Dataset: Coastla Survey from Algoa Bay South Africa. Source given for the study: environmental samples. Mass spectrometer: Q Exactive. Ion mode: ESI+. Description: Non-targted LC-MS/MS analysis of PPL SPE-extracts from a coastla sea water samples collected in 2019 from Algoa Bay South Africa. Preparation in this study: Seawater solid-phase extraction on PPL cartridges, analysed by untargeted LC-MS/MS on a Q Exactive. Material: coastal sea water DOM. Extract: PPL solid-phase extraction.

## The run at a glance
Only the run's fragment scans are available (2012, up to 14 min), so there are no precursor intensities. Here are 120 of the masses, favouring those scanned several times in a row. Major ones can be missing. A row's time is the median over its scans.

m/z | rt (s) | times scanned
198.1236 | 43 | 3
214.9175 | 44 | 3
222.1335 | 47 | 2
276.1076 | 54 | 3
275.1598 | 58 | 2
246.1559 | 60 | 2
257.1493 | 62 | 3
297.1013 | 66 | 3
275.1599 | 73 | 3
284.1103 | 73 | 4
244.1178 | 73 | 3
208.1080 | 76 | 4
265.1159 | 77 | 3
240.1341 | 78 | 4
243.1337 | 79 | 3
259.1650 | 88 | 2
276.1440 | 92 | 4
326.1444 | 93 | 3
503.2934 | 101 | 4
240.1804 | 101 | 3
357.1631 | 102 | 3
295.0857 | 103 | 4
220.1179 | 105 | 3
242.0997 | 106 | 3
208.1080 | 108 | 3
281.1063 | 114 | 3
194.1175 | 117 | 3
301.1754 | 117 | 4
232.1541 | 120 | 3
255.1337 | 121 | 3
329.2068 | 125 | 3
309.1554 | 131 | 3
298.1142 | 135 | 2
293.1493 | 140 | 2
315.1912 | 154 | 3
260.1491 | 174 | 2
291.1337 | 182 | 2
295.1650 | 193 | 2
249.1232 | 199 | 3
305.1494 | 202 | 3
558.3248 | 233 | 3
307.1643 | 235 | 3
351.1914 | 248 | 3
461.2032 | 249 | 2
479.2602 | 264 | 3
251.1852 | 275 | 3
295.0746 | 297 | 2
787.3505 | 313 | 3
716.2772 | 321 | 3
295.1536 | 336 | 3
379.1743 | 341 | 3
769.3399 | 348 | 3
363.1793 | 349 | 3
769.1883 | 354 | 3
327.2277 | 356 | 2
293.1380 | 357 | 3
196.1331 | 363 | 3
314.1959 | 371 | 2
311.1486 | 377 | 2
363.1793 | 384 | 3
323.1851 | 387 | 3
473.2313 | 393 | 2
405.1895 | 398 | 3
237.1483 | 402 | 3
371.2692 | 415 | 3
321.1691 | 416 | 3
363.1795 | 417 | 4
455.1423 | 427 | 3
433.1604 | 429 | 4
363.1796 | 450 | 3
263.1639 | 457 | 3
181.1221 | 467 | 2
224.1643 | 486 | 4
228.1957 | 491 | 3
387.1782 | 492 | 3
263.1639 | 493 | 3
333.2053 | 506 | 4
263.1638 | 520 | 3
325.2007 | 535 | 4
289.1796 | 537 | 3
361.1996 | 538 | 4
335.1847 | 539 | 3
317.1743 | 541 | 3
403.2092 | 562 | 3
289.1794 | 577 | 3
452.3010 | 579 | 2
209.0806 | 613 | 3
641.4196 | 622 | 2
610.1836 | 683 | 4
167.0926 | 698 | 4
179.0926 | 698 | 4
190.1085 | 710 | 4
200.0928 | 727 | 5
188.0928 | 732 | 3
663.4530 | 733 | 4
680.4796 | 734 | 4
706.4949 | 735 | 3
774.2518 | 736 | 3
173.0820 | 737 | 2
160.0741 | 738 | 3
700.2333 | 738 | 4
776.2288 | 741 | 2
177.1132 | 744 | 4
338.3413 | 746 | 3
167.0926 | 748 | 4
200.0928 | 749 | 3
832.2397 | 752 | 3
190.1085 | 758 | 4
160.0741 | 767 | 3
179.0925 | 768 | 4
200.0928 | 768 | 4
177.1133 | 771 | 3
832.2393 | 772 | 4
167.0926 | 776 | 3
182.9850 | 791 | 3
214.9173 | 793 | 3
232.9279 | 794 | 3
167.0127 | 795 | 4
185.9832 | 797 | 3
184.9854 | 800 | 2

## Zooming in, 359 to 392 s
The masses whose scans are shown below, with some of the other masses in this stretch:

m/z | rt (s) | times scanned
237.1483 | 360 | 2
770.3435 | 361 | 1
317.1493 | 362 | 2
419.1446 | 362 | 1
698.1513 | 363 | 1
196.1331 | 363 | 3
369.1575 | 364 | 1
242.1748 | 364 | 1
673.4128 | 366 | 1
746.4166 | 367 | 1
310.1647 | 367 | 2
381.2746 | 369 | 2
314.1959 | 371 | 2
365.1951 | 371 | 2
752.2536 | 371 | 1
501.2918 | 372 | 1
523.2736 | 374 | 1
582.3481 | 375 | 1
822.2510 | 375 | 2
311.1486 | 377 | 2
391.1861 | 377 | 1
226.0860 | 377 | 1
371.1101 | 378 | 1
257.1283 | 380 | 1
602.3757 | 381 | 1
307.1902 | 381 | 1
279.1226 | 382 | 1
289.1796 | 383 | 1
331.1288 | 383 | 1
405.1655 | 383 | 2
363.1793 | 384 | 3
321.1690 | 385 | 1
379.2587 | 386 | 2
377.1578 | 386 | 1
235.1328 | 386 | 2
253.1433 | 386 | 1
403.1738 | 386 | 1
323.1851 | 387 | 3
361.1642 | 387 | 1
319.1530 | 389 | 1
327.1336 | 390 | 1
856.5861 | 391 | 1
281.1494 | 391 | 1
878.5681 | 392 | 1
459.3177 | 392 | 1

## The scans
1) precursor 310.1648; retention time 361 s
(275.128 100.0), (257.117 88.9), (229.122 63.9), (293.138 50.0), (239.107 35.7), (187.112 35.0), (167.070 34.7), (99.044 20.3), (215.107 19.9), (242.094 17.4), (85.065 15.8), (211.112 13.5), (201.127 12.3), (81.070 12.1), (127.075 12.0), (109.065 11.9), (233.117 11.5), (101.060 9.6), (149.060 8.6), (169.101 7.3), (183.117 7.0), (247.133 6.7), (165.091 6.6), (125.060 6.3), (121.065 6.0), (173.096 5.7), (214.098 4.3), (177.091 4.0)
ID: Ion C16H24NO5+, likely [M+NH4]+ of C16H20O5; structure open. (p = 0.98).
Annotated peaks: 81.070 C6H9+; 85.065 C5H9O+; 99.044 C5H7O2+; 101.060 C5H9O2+; 109.065 C7H9O+; 121.065 C8H9O+; 125.060 C7H9O2+; 127.075 C7H11O2+; 149.060 C9H9O2+; 165.091 C10H13O2+; 167.070 C9H11O3+; 169.101 C13H13+; 173.096 C12H13O+; 177.091 C11H13O2+; 183.117 C14H15+; 187.112 C13H15O+; 201.127 C14H17O+; 211.112 C15H15O+; 215.107 C14H15O2+; 229.122 C15H17O2+; 233.117 C14H17O3+; 239.107 C16H15O2+; 242.094 C15H14O3+•; 247.133 C15H19O3+; 257.117 C16H17O3+; 275.128 C16H19O4+; 293.138 C16H21O5+

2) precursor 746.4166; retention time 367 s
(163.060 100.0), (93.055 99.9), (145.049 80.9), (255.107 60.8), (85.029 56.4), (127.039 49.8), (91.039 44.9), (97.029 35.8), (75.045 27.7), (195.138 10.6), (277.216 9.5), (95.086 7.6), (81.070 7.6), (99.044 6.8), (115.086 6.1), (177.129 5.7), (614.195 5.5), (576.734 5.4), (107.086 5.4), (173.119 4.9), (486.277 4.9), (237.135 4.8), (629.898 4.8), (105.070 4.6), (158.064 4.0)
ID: Low-mass fragments fit 127.039 C6H7O3+, 115.086 C5H11N2O+, 107.086 C8H11+, 99.044 C5H7O2+, 97.029 C5H5O2+, 95.086 C7H11+, 93.055 C3H9O3+, 91.039 C3H7O3+, 85.029 C4H5O2+, 81.070 C6H9+, 75.045 C3H7O2+.

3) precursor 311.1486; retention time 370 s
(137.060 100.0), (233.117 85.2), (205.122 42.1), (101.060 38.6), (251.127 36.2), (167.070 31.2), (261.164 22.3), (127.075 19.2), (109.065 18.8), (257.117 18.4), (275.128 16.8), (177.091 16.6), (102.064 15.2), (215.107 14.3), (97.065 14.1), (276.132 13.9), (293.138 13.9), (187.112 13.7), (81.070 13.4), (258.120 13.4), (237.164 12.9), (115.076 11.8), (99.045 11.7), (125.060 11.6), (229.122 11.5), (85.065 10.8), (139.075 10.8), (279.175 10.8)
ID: Ion formula C16H23O6+; adduct and structure open. (p = 1.00).
Annotated peaks: 81.070 C6H9+; 85.065 C5H9O+; 97.065 C6H9O+; 99.045 C5H7O2+; 101.060 C5H9O2+; 109.065 C7H9O+; 115.076 C6H11O2+; 125.060 C7H9O2+; 127.075 C7H11O2+; 137.060 C8H9O2+; 139.075 C8H11O2+; 167.070 C9H11O3+; 177.091 C11H13O2+; 187.112 C13H15O+; 205.122 C13H17O2+; 215.107 C14H15O2+; 229.122 C15H17O2+; 233.117 C14H17O3+; 257.117 C16H17O3+; 275.128 C16H19O4+; 293.138 C16H21O5+

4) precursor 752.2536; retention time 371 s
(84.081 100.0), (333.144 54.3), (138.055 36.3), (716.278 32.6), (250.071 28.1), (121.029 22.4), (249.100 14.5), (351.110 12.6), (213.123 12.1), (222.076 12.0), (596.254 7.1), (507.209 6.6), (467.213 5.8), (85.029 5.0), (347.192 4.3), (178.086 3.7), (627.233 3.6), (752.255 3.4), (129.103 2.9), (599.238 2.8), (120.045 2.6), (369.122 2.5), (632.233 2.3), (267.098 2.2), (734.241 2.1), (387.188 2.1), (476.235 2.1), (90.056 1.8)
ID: Neutral losses: HCl to 716.278. Low-mass fragments fit 138.055 C7H8NO2+, 85.029 C4H5O2+, 84.081 C5H10N+.

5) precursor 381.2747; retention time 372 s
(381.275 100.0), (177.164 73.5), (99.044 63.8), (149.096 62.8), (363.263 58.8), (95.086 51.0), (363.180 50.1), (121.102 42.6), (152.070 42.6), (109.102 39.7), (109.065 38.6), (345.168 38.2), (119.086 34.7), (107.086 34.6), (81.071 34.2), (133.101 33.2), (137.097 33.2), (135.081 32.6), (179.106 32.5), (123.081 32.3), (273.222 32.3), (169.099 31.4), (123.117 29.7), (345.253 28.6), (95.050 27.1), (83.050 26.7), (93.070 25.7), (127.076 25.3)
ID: Ion formula probably C21H37N2O4+. (p = 0.65).
Annotated peaks: 81.071 C6H9+; 83.050 C5H7O+; 93.070 C7H9+; 95.050 C6H7O+; 95.086 C7H11+; 99.044 C5H7O2+; 107.086 C8H11+; 109.065 C7H9O+; 109.102 C8H13+; 119.086 C9H11+; 121.102 C9H13+; 123.081 C8H11O+; 123.117 C9H15+; 127.076 C7H11O2+; 133.101 C10H13+; 135.081 C9H11O+; 137.097 C9H13O+; 149.096 C10H13O+; 152.070 C8H10NO2+; 177.164 C13H21+; 273.222 C19H29O+; 345.253 C21H33N2O2+; 381.275 C21H37N2O4+ (precursor)

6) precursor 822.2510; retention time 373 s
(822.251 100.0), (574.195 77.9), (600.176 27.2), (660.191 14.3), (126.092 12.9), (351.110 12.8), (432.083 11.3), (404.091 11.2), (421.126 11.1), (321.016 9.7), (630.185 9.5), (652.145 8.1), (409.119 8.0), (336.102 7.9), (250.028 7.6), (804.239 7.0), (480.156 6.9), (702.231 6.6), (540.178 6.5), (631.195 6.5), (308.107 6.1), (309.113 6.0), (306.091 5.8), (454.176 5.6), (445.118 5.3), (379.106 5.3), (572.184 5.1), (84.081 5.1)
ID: Low-mass fragments fit 126.092 C7H12NO+, 84.081 C5H10N+.

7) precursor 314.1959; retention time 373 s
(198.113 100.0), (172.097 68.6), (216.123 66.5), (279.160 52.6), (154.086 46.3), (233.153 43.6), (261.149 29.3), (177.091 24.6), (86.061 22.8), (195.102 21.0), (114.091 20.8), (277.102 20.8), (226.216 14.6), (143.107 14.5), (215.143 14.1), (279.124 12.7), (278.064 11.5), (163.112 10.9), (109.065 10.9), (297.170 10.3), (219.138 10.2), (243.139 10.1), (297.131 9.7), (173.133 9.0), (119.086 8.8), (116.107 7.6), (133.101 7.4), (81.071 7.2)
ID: Ion formula C16H28NO5+; adduct and structure open. (p = 0.94).
Annotated peaks: 81.071 C6H9+; 109.065 C7H9O+; 119.086 C9H11+; 133.101 C10H13+; 143.107 C8H15O2+; 154.086 C8H12NO2+; 163.112 C11H15O+; 172.097 C8H14NO3+; 173.133 C13H17+; 195.102 C11H15O3+; 198.113 C10H16NO3+; 215.143 C15H19O+; 216.123 C10H18NO4+; 219.138 C14H19O2+; 226.216 C14H28NO+; 233.153 C15H21O2+; 243.139 C16H19O2+; 261.149 C16H21O3+; 279.160 C16H23O4+; 297.170 C16H25O5+

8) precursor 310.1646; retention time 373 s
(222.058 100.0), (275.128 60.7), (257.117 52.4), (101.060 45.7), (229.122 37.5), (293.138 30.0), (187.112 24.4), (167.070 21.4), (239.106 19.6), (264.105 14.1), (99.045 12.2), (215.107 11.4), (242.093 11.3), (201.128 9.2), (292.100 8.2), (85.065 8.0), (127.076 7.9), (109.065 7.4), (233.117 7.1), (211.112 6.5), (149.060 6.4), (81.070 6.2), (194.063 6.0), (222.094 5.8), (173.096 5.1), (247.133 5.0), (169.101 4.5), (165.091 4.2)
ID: Ion C16H24NO5+, likely [M+NH4]+ of C16H20O5; structure open. (p = 0.96).
Annotated peaks: 81.070 C6H9+; 85.065 C5H9O+; 99.045 C5H7O2+; 101.060 C5H9O2+; 109.065 C7H9O+; 127.076 C7H11O2+; 149.060 C9H9O2+; 165.091 C10H13O2+; 167.070 C9H11O3+; 169.101 C13H13+; 173.096 C12H13O+; 187.112 C13H15O+; 201.128 C14H17O+; 211.112 C15H15O+; 215.107 C14H15O2+; 229.122 C15H17O2+; 233.117 C14H17O3+; 239.106 C16H15O2+; 242.093 C15H14O3+•; 247.133 C15H19O3+; 257.117 C16H17O3+; 275.128 C16H19O4+; 293.138 C16H21O5+

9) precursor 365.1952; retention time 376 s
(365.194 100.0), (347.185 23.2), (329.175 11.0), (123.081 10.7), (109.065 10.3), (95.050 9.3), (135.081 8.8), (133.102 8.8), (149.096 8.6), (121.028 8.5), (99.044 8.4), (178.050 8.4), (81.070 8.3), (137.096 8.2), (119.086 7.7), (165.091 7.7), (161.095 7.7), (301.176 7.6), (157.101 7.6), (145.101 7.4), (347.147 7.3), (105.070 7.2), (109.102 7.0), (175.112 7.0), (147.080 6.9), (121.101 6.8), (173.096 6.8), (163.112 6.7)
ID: Neutral losses: H2O to 347.185, 2 H2O to 329.175. Low-mass fragments fit 163.112 C11H15O+, 149.096 C10H13O+, 145.101 C11H13+, 135.081 C9H11O+, 133.102 C10H13+, 123.081 C8H11O+, 121.101 C9H13+, 119.086 C9H11+, 109.102 C8H13+, 109.065 C7H9O+, 105.070 C8H9+, 99.044 C5H7O2+, 95.050 C6H7O+, 81.070 C6H9+. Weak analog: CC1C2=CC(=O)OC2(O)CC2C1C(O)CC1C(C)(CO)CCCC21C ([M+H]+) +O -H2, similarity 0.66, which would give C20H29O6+.

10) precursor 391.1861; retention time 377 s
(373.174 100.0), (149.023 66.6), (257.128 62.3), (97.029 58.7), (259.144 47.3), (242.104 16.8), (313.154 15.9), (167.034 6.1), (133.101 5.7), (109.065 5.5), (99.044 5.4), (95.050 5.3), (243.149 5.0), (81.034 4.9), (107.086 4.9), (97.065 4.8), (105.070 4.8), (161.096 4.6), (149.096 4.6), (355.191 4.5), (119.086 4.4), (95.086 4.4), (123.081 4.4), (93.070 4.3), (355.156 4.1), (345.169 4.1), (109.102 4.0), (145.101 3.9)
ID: Ion formula probably C20H27N2O6+. (p = 0.61).
Annotated peaks: 81.034 C5H5O+; 93.070 C7H9+; 95.050 C6H7O+; 95.086 C7H11+; 97.029 C5H5O2+; 97.065 C6H9O+; 99.044 C5H7O2+; 105.070 C8H9+; 107.086 C8H11+; 109.065 C7H9O+; 119.086 C9H11+; 123.081 C8H11O+; 133.101 C10H13+; 149.023 C8H5O3+; 149.096 C10H13O+; 161.096 C11H13O+; 167.034 C8H7O4+; 243.149 C15H19N2O+; 257.128 C15H17N2O2+; 259.144 C15H19N2O2+

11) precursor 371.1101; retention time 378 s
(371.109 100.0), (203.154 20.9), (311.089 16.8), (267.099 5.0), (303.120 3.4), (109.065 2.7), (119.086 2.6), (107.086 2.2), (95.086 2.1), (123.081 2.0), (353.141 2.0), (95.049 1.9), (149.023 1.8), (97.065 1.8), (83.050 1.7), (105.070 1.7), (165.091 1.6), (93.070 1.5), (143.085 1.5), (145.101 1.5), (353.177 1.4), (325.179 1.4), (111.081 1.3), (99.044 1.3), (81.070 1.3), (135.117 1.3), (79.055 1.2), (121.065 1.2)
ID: Ion formula probably C18H20NaO7+. (p = 0.82).
Annotated peaks: 79.055 C6H7+; 81.070 C6H9+; 83.050 C5H7O+; 93.070 C7H9+; 95.049 C6H7O+; 95.086 C7H11+; 97.065 C6H9O+; 99.044 C5H7O2+; 105.070 C8H9+; 107.086 C8H11+; 109.065 C7H9O+; 111.081 C7H11O+; 119.086 C9H11+; 121.065 C8H9O+; 123.081 C8H11O+; 135.117 C10H15+; 143.085 C11H11+; 145.101 C11H13+; 149.023 C8H5O3+; 165.091 C10H13O2+; 267.099 C15H16NaO3+; 311.089 C16H16NaO5+; 371.109 C18H20NaO7+ (precursor)

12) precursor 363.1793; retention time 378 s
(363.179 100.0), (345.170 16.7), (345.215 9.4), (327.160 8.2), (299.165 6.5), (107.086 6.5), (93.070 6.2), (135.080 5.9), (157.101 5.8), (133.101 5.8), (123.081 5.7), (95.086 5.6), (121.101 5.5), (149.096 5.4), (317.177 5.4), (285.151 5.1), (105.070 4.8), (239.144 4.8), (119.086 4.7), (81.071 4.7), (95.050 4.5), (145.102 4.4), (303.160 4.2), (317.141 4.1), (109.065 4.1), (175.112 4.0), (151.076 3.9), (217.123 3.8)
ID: Neutral losses: H2O to 345.170, 2 H2O to 327.160, C2H4O2 to 303.160, CH2O2 + H2O to 299.165. Low-mass fragments fit 157.101 C12H13+, 149.096 C10H13O+, 145.102 C11H13+, 133.101 C10H13+, 123.081 C8H11O+, 121.101 C9H13+, 119.086 C9H11+, 109.065 C7H9O+, 107.086 C8H11+, 105.070 C8H9+, 95.086 C7H11+, 95.050 C6H7O+, 93.070 C7H9+, 81.071 C6H9+.

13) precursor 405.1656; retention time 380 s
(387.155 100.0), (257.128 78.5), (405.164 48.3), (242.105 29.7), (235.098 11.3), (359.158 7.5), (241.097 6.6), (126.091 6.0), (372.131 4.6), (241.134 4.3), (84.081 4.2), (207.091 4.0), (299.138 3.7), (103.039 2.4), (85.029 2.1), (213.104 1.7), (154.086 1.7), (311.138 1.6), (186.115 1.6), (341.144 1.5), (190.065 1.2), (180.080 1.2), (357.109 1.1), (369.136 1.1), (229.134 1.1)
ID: Ion C20H25N2O7+, likely [M+H]+ of C20H24N2O7; structure open. (p = 0.91).
Annotated peaks: 84.081 C5H10N+; 126.091 C7H12NO+; 207.091 C14H11N2+; 235.098 C13H15O4+; 241.097 C14H13N2O2+; 241.134 C15H17N2O+; 242.105 C14H14N2O2+•; 257.128 C15H17N2O2+; 387.155 C20H23N2O6+; 405.164 C20H25N2O7+ (precursor)

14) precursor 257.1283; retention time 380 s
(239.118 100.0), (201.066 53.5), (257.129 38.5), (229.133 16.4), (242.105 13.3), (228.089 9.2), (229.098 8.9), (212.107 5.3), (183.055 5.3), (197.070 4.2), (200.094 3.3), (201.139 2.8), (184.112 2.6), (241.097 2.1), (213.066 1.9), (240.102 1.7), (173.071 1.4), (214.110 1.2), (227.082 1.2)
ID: Ion formula C15H17N2O2+; adduct and structure open. (p = 1.00).
Annotated peaks: 183.055 C11H7N2O+; 201.066 C11H9N2O2+; 212.107 C14H14NO+; 229.098 C13H13N2O2+; 229.133 C14H17N2O+; 239.118 C15H15N2O+; 242.105 C14H14N2O2+•; 257.129 C15H17N2O2+ (precursor)

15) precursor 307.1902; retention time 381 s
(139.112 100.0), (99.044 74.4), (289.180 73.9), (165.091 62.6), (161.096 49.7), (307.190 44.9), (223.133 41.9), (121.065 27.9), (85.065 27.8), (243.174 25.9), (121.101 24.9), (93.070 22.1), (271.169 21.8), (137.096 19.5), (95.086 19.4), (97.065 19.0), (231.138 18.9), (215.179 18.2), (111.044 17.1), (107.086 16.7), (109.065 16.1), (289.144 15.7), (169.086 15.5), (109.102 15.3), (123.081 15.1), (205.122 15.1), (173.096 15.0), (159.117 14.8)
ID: Ion formula C18H27O4+; adduct and structure open. (p = 0.98).
Annotated peaks: 85.065 C5H9O+; 93.070 C7H9+; 95.086 C7H11+; 97.065 C6H9O+; 99.044 C5H7O2+; 107.086 C8H11+; 109.065 C7H9O+; 109.102 C8H13+; 111.044 C6H7O2+; 121.065 C8H9O+; 121.101 C9H13+; 123.081 C8H11O+; 137.096 C9H13O+; 139.112 C9H15O+; 159.117 C12H15+; 161.096 C11H13O+; 165.091 C10H13O2+; 169.086 C9H13O3+; 173.096 C12H13O+; 205.122 C13H17O2+; 215.179 C16H23+; 223.133 C13H19O3+; 231.138 C15H19O2+; 243.174 C17H23O+; 271.169 C18H23O2+; 289.180 C18H25O3+; 307.190 C18H27O4+ (precursor)

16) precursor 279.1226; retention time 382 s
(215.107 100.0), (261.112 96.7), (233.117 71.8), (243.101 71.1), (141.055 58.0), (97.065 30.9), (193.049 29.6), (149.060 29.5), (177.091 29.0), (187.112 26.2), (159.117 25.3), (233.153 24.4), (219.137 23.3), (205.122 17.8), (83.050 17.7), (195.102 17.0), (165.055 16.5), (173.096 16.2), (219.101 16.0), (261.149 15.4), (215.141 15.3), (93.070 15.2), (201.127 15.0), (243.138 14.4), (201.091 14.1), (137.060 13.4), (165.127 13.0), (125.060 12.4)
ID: Ion formula C15H19O5+; adduct and structure open. (p = 1.00).
Annotated peaks: 83.050 C5H7O+; 93.070 C7H9+; 97.065 C6H9O+; 125.060 C7H9O2+; 137.060 C8H9O2+; 141.055 C7H9O3+; 149.060 C9H9O2+; 159.117 C12H15+; 165.055 C9H9O3+; 165.127 C11H17O+; 173.096 C12H13O+; 177.091 C11H13O2+; 187.112 C13H15O+; 193.049 C10H9O4+; 195.102 C11H15O3+; 201.091 C13H13O2+; 201.127 C14H17O+; 205.122 C13H17O2+; 215.107 C14H15O2+; 219.101 C13H15O3+; 233.117 C14H17O3+; 243.101 C15H15O3+; 261.112 C15H17O4+

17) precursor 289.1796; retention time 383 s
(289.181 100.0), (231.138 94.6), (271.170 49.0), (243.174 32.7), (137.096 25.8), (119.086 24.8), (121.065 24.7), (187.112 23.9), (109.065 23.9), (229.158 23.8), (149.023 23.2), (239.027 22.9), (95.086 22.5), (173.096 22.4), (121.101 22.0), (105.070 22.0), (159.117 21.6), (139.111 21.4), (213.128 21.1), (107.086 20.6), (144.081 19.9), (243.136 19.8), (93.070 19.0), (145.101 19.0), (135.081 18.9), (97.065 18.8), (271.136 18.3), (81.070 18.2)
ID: Ion formula C18H25O3+; adduct and structure open. (p = 0.98).
Annotated peaks: 81.070 C6H9+; 93.070 C7H9+; 95.086 C7H11+; 97.065 C6H9O+; 105.070 C8H9+; 107.086 C8H11+; 109.065 C7H9O+; 119.086 C9H11+; 121.065 C8H9O+; 121.101 C9H13+; 135.081 C9H11O+; 137.096 C9H13O+; 139.111 C9H15O+; 145.101 C11H13+; 149.023 C8H5O3+; 159.117 C12H15+; 173.096 C12H13O+; 187.112 C13H15O+; 213.128 C15H17O+; 231.138 C15H19O2+; 271.170 C18H23O2+; 289.181 C18H25O3+ (precursor)

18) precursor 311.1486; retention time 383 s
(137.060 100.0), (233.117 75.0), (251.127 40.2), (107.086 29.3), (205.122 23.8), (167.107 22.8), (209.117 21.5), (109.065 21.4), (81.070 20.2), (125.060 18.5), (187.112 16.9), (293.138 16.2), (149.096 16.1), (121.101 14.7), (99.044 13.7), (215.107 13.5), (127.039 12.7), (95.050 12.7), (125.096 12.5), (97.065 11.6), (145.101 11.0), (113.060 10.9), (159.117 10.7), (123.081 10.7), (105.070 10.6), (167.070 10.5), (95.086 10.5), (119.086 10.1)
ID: Ion formula C16H23O6+; adduct and structure open. (p = 1.00).
Annotated peaks: 81.070 C6H9+; 95.050 C6H7O+; 95.086 C7H11+; 97.065 C6H9O+; 99.044 C5H7O2+; 105.070 C8H9+; 107.086 C8H11+; 109.065 C7H9O+; 113.060 C6H9O2+; 119.086 C9H11+; 121.101 C9H13+; 123.081 C8H11O+; 125.060 C7H9O2+; 125.096 C8H13O+; 127.039 C6H7O3+; 137.060 C8H9O2+; 145.101 C11H13+; 149.096 C10H13O+; 159.117 C12H15+; 167.070 C9H11O3+; 167.107 C10H15O2+; 187.112 C13H15O+; 205.122 C13H17O2+; 215.107 C14H15O2+; 233.117 C14H17O3+; 251.127 C14H19O4+; 293.138 C16H21O5+

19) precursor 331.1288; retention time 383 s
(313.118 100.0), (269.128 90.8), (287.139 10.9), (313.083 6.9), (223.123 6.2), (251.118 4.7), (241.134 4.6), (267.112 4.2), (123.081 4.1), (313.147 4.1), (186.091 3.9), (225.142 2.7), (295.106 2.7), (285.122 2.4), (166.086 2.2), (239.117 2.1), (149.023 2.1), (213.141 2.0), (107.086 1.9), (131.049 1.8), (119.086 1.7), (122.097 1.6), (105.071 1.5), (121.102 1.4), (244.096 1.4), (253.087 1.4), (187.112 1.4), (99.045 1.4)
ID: Ion formula C17H19N2O5+; adduct and structure open. (p = 0.93).
Annotated peaks: 123.081 C8H11O+; 223.123 C15H15N2+; 241.134 C15H17N2O+; 251.118 C16H15N2O+; 269.128 C16H17N2O2+; 287.139 C16H19N2O3+

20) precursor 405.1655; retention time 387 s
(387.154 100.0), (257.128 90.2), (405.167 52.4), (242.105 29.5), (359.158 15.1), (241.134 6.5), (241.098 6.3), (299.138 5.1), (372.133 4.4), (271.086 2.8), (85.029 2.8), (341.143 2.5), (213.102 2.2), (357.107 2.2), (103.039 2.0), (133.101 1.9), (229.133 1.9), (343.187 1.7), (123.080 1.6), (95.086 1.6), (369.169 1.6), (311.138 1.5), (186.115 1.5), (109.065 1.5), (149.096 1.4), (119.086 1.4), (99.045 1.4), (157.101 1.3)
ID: Ion C20H25N2O7+, likely [M+H]+ of C20H24N2O7; structure open. (p = 0.90).
Annotated peaks: 241.098 C14H13N2O2+; 241.134 C15H17N2O+; 242.105 C14H14N2O2+•; 257.128 C15H17N2O2+; 405.167 C20H25N2O7+ (precursor)

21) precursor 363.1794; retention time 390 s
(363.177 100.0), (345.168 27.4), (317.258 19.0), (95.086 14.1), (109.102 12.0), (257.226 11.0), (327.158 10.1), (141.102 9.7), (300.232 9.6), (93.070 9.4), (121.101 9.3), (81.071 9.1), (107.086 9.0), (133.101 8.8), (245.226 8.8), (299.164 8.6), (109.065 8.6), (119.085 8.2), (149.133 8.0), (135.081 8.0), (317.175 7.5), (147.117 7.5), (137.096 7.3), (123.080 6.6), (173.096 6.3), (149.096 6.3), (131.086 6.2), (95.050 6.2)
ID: Neutral losses: 2 H2O to 327.158, CH2O2 to 317.175, CH2O2 + H2O to 299.164. Low-mass fragments fit 149.133 C11H17+, 149.096 C10H13O+, 147.117 C11H15+, 141.102 C7H13N2O+, 135.081 C9H11O+, 133.101 C10H13+, 131.086 C10H11+, 123.080 C8H11O+, 121.101 C9H13+, 119.085 C9H11+, 109.102 C8H13+, 109.065 C7H9O+, 107.086 C8H11+, 95.086 C7H11+, 95.050 C6H7O+, 93.070 C7H9+, 81.071 C6H9+.

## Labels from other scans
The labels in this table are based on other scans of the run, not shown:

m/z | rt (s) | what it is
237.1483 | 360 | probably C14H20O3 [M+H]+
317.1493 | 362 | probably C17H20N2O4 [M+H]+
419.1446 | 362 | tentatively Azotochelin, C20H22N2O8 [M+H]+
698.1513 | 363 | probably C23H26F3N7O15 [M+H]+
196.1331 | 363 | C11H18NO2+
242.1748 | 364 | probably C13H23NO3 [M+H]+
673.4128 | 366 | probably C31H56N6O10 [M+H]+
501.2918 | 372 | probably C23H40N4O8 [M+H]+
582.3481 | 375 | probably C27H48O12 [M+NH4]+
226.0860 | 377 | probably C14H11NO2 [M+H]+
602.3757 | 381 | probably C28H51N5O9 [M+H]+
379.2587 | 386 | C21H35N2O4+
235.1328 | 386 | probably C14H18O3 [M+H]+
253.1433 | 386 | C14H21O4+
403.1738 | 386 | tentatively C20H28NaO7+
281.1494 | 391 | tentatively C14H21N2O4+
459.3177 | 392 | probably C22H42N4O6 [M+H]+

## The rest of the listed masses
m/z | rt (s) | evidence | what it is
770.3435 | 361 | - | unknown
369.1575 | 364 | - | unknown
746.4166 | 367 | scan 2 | unknown
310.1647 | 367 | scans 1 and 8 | probably C16H20O5 [M+NH4]+
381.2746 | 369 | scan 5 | tentatively C21H37N2O4+
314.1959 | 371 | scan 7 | C16H28NO5+
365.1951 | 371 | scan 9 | unknown
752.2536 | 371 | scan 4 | unknown
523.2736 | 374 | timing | probably [M+Na]+ of the molecule that gives 501.2918 (C23H40N4O8)
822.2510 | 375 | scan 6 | unknown
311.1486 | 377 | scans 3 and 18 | C16H23O6+
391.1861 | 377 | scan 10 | tentatively C20H27N2O6+
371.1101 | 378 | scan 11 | tentatively C18H20NaO7+
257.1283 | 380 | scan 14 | C15H17N2O2+
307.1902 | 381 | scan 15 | C18H27O4+
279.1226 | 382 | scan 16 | C15H19O5+
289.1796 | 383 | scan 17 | C18H25O3+
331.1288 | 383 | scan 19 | C17H19N2O5+
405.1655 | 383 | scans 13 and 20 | probably C20H24N2O7 [M+H]+
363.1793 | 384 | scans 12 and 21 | unknown
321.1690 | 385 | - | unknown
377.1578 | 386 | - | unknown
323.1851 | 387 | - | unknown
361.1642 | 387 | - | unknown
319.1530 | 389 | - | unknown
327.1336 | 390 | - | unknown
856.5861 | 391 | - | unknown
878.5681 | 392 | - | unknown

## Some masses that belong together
- At 372 s, 2 masses probably come from one molecule, C23H40N4O8: 501.2918 [M+H]+ and 523.2736 [M+Na]+.